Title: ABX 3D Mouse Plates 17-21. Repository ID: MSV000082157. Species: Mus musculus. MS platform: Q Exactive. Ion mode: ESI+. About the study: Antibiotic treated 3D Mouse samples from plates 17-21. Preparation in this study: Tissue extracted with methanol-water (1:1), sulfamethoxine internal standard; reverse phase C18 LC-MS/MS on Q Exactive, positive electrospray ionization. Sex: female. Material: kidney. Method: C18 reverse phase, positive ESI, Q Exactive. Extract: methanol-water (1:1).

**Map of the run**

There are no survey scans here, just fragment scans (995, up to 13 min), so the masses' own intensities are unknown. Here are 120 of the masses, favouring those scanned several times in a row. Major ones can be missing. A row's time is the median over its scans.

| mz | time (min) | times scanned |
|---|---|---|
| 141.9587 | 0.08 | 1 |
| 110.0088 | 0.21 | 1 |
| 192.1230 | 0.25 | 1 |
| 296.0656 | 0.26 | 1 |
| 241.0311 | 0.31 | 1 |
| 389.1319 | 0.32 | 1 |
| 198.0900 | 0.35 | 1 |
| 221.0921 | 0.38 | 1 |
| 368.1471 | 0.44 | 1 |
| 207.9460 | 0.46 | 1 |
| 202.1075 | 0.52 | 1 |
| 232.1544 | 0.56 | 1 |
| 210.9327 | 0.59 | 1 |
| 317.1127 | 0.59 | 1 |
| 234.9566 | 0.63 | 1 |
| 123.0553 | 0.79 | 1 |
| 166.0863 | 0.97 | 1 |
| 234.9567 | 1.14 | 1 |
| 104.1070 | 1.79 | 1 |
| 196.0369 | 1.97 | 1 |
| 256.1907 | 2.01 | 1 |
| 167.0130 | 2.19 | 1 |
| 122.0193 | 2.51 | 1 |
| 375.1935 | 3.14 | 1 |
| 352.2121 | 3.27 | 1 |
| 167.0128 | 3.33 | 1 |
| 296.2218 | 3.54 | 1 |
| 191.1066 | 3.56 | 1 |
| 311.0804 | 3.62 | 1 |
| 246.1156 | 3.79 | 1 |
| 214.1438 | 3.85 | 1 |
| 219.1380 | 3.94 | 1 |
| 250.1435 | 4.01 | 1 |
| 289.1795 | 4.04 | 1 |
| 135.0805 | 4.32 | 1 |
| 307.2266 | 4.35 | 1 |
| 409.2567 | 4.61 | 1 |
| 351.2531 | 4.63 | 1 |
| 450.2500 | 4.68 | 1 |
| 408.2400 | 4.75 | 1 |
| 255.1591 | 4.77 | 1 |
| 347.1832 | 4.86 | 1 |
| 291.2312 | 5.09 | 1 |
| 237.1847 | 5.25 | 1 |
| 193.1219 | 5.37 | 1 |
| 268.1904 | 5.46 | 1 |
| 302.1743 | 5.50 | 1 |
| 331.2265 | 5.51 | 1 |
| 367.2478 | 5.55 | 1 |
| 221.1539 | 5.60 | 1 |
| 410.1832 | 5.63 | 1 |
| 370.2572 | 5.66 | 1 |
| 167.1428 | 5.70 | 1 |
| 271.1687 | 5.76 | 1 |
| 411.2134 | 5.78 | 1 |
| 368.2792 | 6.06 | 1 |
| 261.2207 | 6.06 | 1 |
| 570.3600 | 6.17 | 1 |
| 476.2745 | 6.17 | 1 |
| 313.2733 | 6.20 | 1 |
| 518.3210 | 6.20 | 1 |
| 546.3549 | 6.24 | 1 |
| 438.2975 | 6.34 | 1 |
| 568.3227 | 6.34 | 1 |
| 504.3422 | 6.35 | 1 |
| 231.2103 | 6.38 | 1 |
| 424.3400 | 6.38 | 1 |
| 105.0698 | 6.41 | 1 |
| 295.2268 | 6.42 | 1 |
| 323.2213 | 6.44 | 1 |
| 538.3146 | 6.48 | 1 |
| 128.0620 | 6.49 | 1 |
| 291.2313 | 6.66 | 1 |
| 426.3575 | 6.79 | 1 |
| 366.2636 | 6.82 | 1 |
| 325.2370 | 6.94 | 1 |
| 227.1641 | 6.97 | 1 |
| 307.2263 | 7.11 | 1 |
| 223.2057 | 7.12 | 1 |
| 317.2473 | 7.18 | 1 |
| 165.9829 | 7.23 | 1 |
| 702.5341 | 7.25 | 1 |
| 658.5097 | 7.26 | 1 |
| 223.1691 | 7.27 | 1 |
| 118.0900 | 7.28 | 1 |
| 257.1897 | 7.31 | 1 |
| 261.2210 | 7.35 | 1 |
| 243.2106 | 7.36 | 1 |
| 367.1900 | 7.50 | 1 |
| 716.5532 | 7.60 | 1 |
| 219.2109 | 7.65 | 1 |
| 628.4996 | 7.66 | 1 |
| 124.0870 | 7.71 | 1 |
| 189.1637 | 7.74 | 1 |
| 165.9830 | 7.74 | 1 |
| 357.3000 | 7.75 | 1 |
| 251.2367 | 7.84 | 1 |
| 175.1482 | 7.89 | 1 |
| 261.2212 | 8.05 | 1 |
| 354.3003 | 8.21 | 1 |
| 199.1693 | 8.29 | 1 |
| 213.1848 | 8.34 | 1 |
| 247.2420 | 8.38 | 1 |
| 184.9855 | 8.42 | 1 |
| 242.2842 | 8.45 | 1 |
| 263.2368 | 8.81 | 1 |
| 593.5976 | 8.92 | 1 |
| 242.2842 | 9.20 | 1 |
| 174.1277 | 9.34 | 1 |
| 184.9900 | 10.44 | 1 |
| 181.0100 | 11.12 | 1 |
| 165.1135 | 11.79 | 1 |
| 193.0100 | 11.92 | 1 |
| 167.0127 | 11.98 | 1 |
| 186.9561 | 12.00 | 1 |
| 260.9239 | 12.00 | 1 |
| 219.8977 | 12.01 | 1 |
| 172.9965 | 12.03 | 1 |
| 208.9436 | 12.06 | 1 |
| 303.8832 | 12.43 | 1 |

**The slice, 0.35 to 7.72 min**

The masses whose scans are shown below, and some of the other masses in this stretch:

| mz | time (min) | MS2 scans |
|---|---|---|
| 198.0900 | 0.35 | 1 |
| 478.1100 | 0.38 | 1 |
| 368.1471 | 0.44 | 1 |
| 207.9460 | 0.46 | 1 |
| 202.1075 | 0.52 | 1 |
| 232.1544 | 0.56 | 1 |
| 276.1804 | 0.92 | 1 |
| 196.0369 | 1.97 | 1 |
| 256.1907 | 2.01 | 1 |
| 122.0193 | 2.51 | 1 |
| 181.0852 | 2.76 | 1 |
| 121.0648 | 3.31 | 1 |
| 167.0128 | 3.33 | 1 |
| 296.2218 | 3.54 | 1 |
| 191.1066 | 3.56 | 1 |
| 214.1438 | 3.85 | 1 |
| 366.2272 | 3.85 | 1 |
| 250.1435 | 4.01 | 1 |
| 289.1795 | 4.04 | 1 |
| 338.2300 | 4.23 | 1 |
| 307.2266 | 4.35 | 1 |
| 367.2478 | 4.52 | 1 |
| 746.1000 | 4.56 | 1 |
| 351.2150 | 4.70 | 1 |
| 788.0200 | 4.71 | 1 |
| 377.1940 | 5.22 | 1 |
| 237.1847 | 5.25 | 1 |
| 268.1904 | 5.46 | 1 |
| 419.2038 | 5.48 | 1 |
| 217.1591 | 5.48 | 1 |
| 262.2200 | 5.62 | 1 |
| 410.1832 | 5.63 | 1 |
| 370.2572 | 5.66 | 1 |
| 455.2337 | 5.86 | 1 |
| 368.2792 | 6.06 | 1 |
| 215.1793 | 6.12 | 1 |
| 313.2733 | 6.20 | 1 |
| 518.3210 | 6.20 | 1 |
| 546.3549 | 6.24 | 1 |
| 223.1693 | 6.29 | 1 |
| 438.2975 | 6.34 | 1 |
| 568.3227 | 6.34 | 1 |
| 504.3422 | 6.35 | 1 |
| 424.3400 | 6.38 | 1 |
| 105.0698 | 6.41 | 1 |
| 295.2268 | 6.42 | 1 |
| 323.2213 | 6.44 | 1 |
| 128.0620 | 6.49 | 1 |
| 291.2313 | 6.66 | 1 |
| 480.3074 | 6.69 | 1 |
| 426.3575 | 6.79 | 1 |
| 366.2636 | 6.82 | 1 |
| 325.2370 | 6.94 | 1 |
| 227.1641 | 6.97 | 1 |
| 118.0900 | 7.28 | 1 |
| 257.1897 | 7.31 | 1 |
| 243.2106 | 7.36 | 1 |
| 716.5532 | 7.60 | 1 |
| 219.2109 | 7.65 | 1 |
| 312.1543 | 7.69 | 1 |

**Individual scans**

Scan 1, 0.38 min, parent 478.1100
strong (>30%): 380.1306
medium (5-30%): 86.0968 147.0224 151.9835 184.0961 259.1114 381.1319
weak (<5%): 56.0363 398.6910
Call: Level 4: C19H18F2N7O4S+.
Assigned peaks:
- 86.0968 C5H12N+

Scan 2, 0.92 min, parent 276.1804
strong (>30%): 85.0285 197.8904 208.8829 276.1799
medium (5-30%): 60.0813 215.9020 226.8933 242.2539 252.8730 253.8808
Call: Level 3: CAR 6:0;O | C13H25NO5 | [M+H]+.
Assigned peaks:
- 60.0813 C3H10N+
- 85.0285 C4H5O2+ (C9H21NO3 lost)
- 276.1799 C13H26NO5+ precursor

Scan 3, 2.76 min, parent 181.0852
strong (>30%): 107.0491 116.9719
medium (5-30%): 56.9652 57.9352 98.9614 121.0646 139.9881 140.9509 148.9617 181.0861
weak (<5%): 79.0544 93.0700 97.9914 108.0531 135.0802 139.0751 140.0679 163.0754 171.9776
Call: Best ion formula, uncertain: C10H13O3+. Possibly formed in the source. Some main peaks are unassigned, so the spectrum may be mixed.

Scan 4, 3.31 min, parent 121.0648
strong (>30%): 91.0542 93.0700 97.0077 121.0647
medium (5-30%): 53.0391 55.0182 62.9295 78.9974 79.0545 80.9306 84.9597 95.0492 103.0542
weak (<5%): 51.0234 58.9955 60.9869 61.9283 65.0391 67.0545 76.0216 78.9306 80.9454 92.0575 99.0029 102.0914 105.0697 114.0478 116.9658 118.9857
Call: The ion is C8H9O+.
Assigned peaks:
- 53.0391 C4H5+ (C4H4O lost)
- 55.0182 C3H3O+ (C5H6 lost)
- 65.0391 C5H5+ (C3H4O lost)
- 67.0545 C5H7+ (C3H2O lost)
- 79.0545 C6H7+ (C2H2O lost)
- 91.0542 C7H7+ (CH2O lost)
- 93.0700 C7H9+ (CO lost)
- 95.0492 C6H7O+ (C2H2 lost)
- 103.0542 C8H7+ (H2O lost)
- 121.0647 C8H9O+ precursor

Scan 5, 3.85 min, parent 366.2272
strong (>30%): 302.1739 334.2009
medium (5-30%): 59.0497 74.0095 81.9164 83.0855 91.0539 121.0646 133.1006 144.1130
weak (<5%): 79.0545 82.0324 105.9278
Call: C20H32NO5+; most likely C20H31NO5 as [M+H]+. No structure assigned.
Assigned peaks:
- 59.0497 C3H7O+
- 79.0545 C6H7+
- 83.0855 C6H11+
- 91.0539 C7H7+
- 121.0646 C8H9O+
- 133.1006 C10H13+
- 302.1739 C18H24NO3+
- 334.2009 C19H28NO4+ (CH4O lost)

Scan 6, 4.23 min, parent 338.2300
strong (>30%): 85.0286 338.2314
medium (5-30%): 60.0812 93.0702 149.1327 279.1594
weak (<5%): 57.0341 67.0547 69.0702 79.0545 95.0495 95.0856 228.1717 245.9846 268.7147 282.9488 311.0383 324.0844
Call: Fragments with one fitting formula: 93.0702 C7H9+, 85.0286 C4H5O2+, 60.0812 C3H10N+. Possible markers: 85.0286 (the acylcarnitine marker). Tentative formulas, best first: C17H33NNaO4+, score 0.13. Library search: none.

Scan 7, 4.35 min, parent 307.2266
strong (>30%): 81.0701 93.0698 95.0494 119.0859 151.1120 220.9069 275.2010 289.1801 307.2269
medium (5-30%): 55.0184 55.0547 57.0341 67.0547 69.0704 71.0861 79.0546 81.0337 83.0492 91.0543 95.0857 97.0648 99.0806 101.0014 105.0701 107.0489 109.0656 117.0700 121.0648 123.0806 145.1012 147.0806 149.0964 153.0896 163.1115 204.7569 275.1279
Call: The ion is C19H31O3+.
Assigned peaks:
- 55.0184 C3H3O+
- 55.0547 C4H7+
- 57.0341 C3H5O+
- 67.0547 C5H7+
- 69.0704 C5H9+
- 71.0861 C5H11+
- 79.0546 C6H7+
- 81.0337 C5H5O+
- 81.0701 C6H9+
- 83.0492 C5H7O+
- 91.0543 C7H7+
- 93.0698 C7H9+
- 95.0494 C6H7O+
- 95.0857 C7H11+
- 97.0648 C6H9O+
- 99.0806 C6H11O+
- 105.0701 C8H9+
- 107.0489 C7H7O+
- 109.0656 C7H9O+ (C12H22O2 lost)
- 117.0700 C9H9+ (C10H22O3 lost)
- 119.0859 C9H11+ (C10H20O3 lost)
- 121.0648 C8H9O+ (C11H22O2 lost)
- 123.0806 C8H11O+ (C11H20O2 lost)
- 145.1012 C11H13+ (C8H18O3 lost)
- 147.0806 C10H11O+ (C9H20O2 lost)
- 149.0964 C10H13O+ (C9H18O2 lost)
- 151.1120 C10H15O+ (C9H16O2 lost)
- 163.1115 C11H15O+ (C8H16O2 lost)
- 275.2010 C18H27O2+ (CH4O lost)
- 307.2269 C19H31O3+ precursor

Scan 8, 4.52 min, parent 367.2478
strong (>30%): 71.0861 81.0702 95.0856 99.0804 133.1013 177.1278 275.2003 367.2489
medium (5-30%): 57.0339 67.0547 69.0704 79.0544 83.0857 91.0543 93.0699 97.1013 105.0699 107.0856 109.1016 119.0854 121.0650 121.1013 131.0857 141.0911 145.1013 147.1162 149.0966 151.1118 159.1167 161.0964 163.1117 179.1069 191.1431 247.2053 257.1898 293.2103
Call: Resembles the [M+H]+ spectrum of MG 18:3 (m/z 353.2686); the precursor differs by +O -H2. Formula C21H34O5, [M+H]+. The link is tentative.
Assigned peaks:
- 57.0339 C3H5O+
- 67.0547 C5H7+
- 69.0704 C5H9+
- 79.0544 C6H7+
- 81.0702 C6H9+
- 83.0857 C6H11+
- 91.0543 C7H7+
- 93.0699 C7H9+
- 95.0856 C7H11+
- 97.1013 C7H13+
- 99.0804 C6H11O+
- 105.0699 C8H9+
- 107.0856 C8H11+
- 109.1016 C8H13+
- 119.0854 C9H11+
- 121.0650 C8H9O+
- 121.1013 C9H13+
- 131.0857 C10H11+
- 133.1013 C10H13+
- 145.1013 C11H13+
- 147.1162 C11H15+
- 149.0966 C10H13O+
- 151.1118 C10H15O+
- 159.1167 C12H15+
- 161.0964 C11H13O+
- 163.1117 C11H15O+
- 177.1278 C12H17O+ (C9H18O4 lost)
- 191.1431 C13H19O+ (C8H16O4 lost)
- 247.2053 C17H27O+ (C4H8O4 lost)
- 257.1898 C18H25O+
- 275.2003 C18H27O2+ (C3H8O3 lost)
- 367.2489 C21H35O5+ precursor

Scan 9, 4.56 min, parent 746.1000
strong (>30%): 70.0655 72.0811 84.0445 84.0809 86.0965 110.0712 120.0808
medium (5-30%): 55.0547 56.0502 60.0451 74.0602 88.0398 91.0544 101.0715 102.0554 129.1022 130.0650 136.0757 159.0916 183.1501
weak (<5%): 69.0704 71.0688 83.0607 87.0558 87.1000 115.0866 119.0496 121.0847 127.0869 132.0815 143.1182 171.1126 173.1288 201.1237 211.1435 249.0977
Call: Fragments with one fitting formula: 159.0916 C10H11N2+, 136.0757 C8H10NO+, 130.0650 C9H8N+, 129.1022 C6H13N2O+, 120.0808 C8H10N+, 110.0712 C5H8N3+, 102.0554 C4H8NO2+, 101.0715 C4H9N2O+, 91.0544 C7H7+, 88.0398 C3H6NO2+, 86.0965 C5H12N+, 84.0809 C5H10N+, 84.0445 C4H6NO+, 74.0602 C3H8NO+, 72.0811 C4H10N+, 70.0655 C4H8N+, 55.0547 C4H7+. Possible markers: 159.0916 (tryptophan immonium), 136.0757 (tyrosine immonium), 130.0650 (indole methylene). No formula scored well. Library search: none.

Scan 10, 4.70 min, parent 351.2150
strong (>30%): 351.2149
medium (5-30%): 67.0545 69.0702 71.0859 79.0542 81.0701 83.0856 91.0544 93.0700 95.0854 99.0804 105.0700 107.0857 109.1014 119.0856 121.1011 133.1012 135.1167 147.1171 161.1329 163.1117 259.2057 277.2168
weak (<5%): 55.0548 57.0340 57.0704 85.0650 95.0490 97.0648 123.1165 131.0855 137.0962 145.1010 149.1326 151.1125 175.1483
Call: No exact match. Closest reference: Prostaglandin H1, CCCCCC(O)C=CC1C2CC(OO2)C1CCCCCCC(=O)O ([M+H-H2O]+ 337.2373), shifted by +13.9793 (+O -H2). Ion formula C20H31O5+. The link is tentative.
Assigned peaks:
- 55.0548 C4H7+
- 57.0704 C4H9+
- 67.0545 C5H7+
- 69.0702 C5H9+
- 79.0542 C6H7+
- 81.0701 C6H9+
- 83.0856 C6H11+
- 85.0650 C5H9O+
- 91.0544 C7H7+
- 93.0700 C7H9+
- 95.0490 C6H7O+
- 95.0854 C7H11+
- 97.0648 C6H9O+
- 105.0700 C8H9+
- 107.0857 C8H11+
- 109.1014 C8H13+
- 119.0856 C9H11+
- 121.1011 C9H13+
- 123.1165 C9H15+
- 131.0855 C10H11+
- 133.1012 C10H13+
- 135.1167 C10H15+
- 137.0962 C9H13O+
- 145.1010 C11H13+
- 147.1171 C11H15+
- 149.1326 C11H17+
- 161.1329 C12H17+ (C8H14O5 lost)
- 163.1117 C11H15O+ (C9H16O4 lost)
- 351.2149 C20H31O5+ precursor

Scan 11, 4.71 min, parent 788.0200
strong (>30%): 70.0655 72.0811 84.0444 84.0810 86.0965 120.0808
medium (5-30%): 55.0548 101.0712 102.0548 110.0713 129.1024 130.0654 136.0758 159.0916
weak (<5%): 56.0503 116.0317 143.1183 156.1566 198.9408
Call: Fragments with one fitting formula: 159.0916 C10H11N2+, 136.0758 C8H10NO+, 130.0654 C9H8N+, 129.1024 C6H13N2O+, 120.0808 C8H10N+, 110.0713 C5H8N3+, 102.0548 C4H8NO2+, 101.0712 C4H9N2O+, 86.0965 C5H12N+, 84.0810 C5H10N+, 84.0444 C4H6NO+, 72.0811 C4H10N+, 70.0655 C4H8N+, 55.0548 C4H7+. Possible markers: 136.0758 (tyrosine immonium), 120.0808 (phenylalanine immonium), 110.0713 (histidine immonium). No formula scored well. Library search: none.

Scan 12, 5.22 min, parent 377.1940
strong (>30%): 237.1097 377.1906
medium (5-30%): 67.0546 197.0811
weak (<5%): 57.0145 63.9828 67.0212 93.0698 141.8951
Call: Fragments with one fitting formula: 93.0698 C7H9+, 67.0546 C5H7+. No formula scored well. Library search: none.

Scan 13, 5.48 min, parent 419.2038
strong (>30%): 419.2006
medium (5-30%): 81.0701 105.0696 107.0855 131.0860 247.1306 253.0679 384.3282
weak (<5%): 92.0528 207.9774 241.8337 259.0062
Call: Fragments with one fitting formula: 131.0860 C10H11+, 107.0855 C8H11+, 105.0696 C8H9+, 81.0701 C6H9+. Tentative formulas, best first: C21H32NaO7+, score 0.20. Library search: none.

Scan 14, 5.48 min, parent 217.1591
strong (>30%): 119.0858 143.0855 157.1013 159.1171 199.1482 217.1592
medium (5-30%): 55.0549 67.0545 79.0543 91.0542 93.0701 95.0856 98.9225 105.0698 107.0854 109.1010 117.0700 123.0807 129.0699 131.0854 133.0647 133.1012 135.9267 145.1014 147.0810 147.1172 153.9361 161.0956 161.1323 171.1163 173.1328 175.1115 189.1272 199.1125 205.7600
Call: The ion is C15H21O+.
Assigned peaks:
- 55.0549 C4H7+ (C11H14O lost)
- 67.0545 C5H7+ (C10H14O lost)
- 79.0543 C6H7+ (C9H14O lost)
- 91.0542 C7H7+ (C8H14O lost)
- 93.0701 C7H9+ (C8H12O lost)
- 95.0856 C7H11+ (C8H10O lost)
- 105.0698 C8H9+ (C7H12O lost)
- 107.0854 C8H11+ (C7H10O lost)
- 109.1010 C8H13+ (C7H8O lost)
- 117.0700 C9H9+ (C6H12O lost)
- 119.0858 C9H11+ (C6H10O lost)
- 123.0807 C8H11O+ (C7H10 lost)
- 129.0699 C10H9+ (C5H12O lost)
- 131.0854 C10H11+ (C5H10O lost)
- 133.0647 C9H9O+ (C6H12 lost)
- 133.1012 C10H13+ (C5H8O lost)
- 143.0855 C11H11+ (C4H10O lost)
- 145.1014 C11H13+ (C4H8O lost)
- 147.0810 C10H11O+ (C5H10 lost)
- 147.1172 C11H15+ (C4H6O lost)
- 157.1013 C12H13+ (C3H8O lost)
- 159.1171 C12H15+ (C3H6O lost)
- 161.0956 C11H13O+ (C4H8 lost)
- 161.1323 C12H17+ (C3H4O lost)
- 171.1163 C13H15+ (C2H6O lost)
- 173.1328 C13H17+ (C2H4O lost)
- 175.1115 C12H15O+ (C3H6 lost)
- 189.1272 C13H17O+ (C2H4 lost)
- 199.1482 C15H19+ (H2O lost)
- 217.1592 C15H21O+ precursor

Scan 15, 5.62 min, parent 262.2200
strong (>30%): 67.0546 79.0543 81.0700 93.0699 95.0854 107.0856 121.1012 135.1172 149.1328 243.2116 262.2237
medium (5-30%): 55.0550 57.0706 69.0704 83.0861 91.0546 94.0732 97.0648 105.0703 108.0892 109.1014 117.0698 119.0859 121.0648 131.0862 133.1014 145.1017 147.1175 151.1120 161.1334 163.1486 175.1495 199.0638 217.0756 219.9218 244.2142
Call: Tentative formulas, best first: C14H32NOS+, score 0.30. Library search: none.

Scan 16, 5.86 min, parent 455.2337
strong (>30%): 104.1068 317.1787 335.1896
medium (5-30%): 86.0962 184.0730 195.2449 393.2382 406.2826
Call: Fragments with one fitting formula: 104.1068 C5H14NO+, 86.0962 C5H12N+. Possible markers: 104.1068 (choline). No formula scored well. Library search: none.

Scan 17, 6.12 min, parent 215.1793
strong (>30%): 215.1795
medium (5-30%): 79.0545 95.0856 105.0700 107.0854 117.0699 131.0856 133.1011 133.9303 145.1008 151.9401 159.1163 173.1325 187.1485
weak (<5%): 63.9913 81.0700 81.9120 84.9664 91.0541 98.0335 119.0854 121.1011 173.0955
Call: The ion is C16H23+.
Assigned peaks:
- 79.0545 C6H7+ (C10H16 lost)
- 81.0700 C6H9+ (C10H14 lost)
- 91.0541 C7H7+ (C9H16 lost)
- 95.0856 C7H11+ (C9H12 lost)
- 105.0700 C8H9+ (C8H14 lost)
- 107.0854 C8H11+ (C8H12 lost)
- 117.0699 C9H9+ (C7H14 lost)
- 119.0854 C9H11+ (C7H12 lost)
- 121.1011 C9H13+ (C7H10 lost)
- 131.0856 C10H11+ (C6H12 lost)
- 133.1011 C10H13+ (C6H10 lost)
- 145.1008 C11H13+ (C5H10 lost)
- 159.1163 C12H15+ (C4H8 lost)
- 173.1325 C13H17+ (C3H6 lost)
- 187.1485 C14H19+ (C2H4 lost)
- 215.1795 C16H23+ precursor

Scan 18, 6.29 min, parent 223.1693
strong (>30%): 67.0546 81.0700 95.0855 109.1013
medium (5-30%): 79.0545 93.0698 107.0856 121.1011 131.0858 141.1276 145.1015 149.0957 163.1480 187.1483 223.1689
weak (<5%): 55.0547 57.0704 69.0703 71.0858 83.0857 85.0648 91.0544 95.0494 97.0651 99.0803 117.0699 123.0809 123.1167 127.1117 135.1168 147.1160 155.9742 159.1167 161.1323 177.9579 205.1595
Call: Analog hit: FA 20:2;O | [M+H-H2O]+ | delta -84.0939 | -C6H12. Ion formula C14H23O2+. The formula is firmer than the structure.
Assigned peaks:
- 55.0547 C4H7+ (C10H16O2 lost)
- 57.0704 C4H9+ (C10H14O2 lost)
- 67.0546 C5H7+ (C9H16O2 lost)
- 69.0703 C5H9+ (C9H14O2 lost)
- 71.0858 C5H11+ (C9H12O2 lost)
- 79.0545 C6H7+ (C8H16O2 lost)
- 81.0700 C6H9+ (C8H14O2 lost)
- 83.0857 C6H11+ (C8H12O2 lost)
- 85.0648 C5H9O+ (C9H14O lost)
- 91.0544 C7H7+ (C7H16O2 lost)
- 93.0698 C7H9+ (C7H14O2 lost)
- 95.0494 C6H7O+ (C8H16O lost)
- 95.0855 C7H11+ (C7H12O2 lost)
- 97.0651 C6H9O+ (C8H14O lost)
- 99.0803 C6H11O+ (C8H12O lost)
- 107.0856 C8H11+ (C6H12O2 lost)
- 109.1013 C8H13+ (C6H10O2 lost)
- 121.1011 C9H13+ (C5H10O2 lost)
- 123.0809 C8H11O+ (C6H12O lost)
- 123.1167 C9H15+ (C5H8O2 lost)
- 135.1168 C10H15+ (C4H8O2 lost)
- 145.1015 C11H13+
- 147.1160 C11H15+ (C3H8O2 lost)
- 149.0957 C10H13O+ (C4H10O lost)
- 159.1167 C12H15+
- 161.1323 C12H17+ (C2H6O2 lost)
- 163.1480 C12H19+ (C2H4O2 lost)
- 187.1483 C14H19+ (2 H2O lost)
- 205.1595 C14H21O+ (H2O lost)
- 223.1689 C14H23O2+ precursor

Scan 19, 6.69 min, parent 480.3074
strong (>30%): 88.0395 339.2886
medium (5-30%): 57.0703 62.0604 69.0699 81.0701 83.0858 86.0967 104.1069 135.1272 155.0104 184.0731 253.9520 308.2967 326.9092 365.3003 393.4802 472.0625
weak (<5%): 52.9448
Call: The ion is C23H47NO7P+. Class: Glycerophospholipids.
Assigned peaks:
- 57.0703 C4H9+
- 62.0604 C2H8NO+
- 69.0699 C5H9+
- 81.0701 C6H9+
- 83.0858 C6H11+
- 86.0967 C5H12N+
- 88.0395 C3H6NO2+
- 104.1069 C5H14NO+
- 155.0104 C3H8O5P+
- 184.0731 C5H15NO4P+
- 339.2886 C21H39O3+ (C2H8NO4P lost)

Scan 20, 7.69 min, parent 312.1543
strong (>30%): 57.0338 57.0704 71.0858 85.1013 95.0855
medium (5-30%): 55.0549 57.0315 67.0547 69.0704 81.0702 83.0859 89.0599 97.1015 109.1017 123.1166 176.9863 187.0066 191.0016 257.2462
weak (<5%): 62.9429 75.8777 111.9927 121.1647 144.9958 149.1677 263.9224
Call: Fragments with one fitting formula: 123.1166 C9H15+, 109.1017 C8H13+, 97.1015 C7H13+, 95.0855 C7H11+, 89.0599 C4H9O2+, 85.1013 C6H13+, 83.0859 C6H11+, 81.0702 C6H9+, 71.0858 C5H11+, 69.0704 C5H9+, 67.0547 C5H7+, 57.0704 C4H9+, 57.0338 C3H5O+, 55.0549 C4H7+. Tentative formulas, best first: C14H22N3O5+, score 0.10; C17H27ClNS+, score 0.08. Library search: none.

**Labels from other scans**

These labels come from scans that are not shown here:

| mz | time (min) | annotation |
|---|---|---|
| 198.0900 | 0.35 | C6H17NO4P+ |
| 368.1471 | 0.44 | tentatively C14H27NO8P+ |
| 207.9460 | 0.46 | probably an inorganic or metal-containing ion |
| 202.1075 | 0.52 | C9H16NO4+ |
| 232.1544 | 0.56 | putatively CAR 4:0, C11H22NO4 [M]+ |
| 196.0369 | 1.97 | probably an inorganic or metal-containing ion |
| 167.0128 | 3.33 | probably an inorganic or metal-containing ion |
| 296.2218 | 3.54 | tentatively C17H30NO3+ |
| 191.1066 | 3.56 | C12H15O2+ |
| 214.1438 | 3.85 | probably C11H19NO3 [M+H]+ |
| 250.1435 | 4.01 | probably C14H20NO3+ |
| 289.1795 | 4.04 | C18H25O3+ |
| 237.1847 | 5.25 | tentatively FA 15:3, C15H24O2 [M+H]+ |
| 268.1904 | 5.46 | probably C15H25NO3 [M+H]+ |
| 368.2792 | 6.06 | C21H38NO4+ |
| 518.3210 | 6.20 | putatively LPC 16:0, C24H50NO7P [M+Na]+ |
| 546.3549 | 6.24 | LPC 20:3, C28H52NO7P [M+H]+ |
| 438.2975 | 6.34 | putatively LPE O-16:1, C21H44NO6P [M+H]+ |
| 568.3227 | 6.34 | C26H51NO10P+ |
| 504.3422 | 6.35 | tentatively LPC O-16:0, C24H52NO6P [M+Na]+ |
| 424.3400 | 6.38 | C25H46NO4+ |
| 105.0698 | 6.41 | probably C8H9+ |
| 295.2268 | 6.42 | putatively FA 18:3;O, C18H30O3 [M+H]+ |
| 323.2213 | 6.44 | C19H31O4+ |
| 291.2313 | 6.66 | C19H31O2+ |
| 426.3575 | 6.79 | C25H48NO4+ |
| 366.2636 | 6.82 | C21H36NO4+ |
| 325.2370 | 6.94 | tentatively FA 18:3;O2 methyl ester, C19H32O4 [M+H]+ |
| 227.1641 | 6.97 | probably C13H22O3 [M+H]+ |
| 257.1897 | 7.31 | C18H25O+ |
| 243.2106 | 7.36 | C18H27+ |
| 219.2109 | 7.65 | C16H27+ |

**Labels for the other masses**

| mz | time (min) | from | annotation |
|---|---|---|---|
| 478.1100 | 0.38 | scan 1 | C19H18F2N7O4S+ |
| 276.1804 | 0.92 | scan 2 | CAR 6:0;O, C13H25NO5 [M+H]+ |
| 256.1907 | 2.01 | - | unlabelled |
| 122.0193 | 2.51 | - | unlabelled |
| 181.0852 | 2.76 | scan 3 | tentatively C10H13O3+ (the spectrum may be mixed) |
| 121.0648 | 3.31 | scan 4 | C8H9O+ |
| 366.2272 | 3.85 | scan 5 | probably C20H31NO5 [M+H]+ |
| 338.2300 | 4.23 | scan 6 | unlabelled |
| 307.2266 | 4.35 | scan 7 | C19H31O3+ |
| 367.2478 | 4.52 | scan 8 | probably C21H34O5 [M+H]+ |
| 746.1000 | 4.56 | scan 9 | unlabelled |
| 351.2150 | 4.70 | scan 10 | C20H31O5+ |
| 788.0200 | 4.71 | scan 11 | unlabelled |
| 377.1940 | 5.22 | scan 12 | unlabelled |
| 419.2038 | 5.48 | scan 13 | unlabelled |
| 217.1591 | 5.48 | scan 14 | C15H21O+ |
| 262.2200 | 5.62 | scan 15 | unlabelled |
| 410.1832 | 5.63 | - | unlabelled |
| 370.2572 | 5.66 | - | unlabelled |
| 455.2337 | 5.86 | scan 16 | unlabelled |
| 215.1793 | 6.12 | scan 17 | C16H23+ |
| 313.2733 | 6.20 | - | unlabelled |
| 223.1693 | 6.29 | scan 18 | C14H23O2+ |
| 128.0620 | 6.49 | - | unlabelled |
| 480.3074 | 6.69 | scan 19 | C23H47NO7P+ |
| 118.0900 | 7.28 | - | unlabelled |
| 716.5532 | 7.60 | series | probably an ethoxylated polymer, in a series 44.026 Da apart in neutral mass |
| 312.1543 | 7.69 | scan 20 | unlabelled |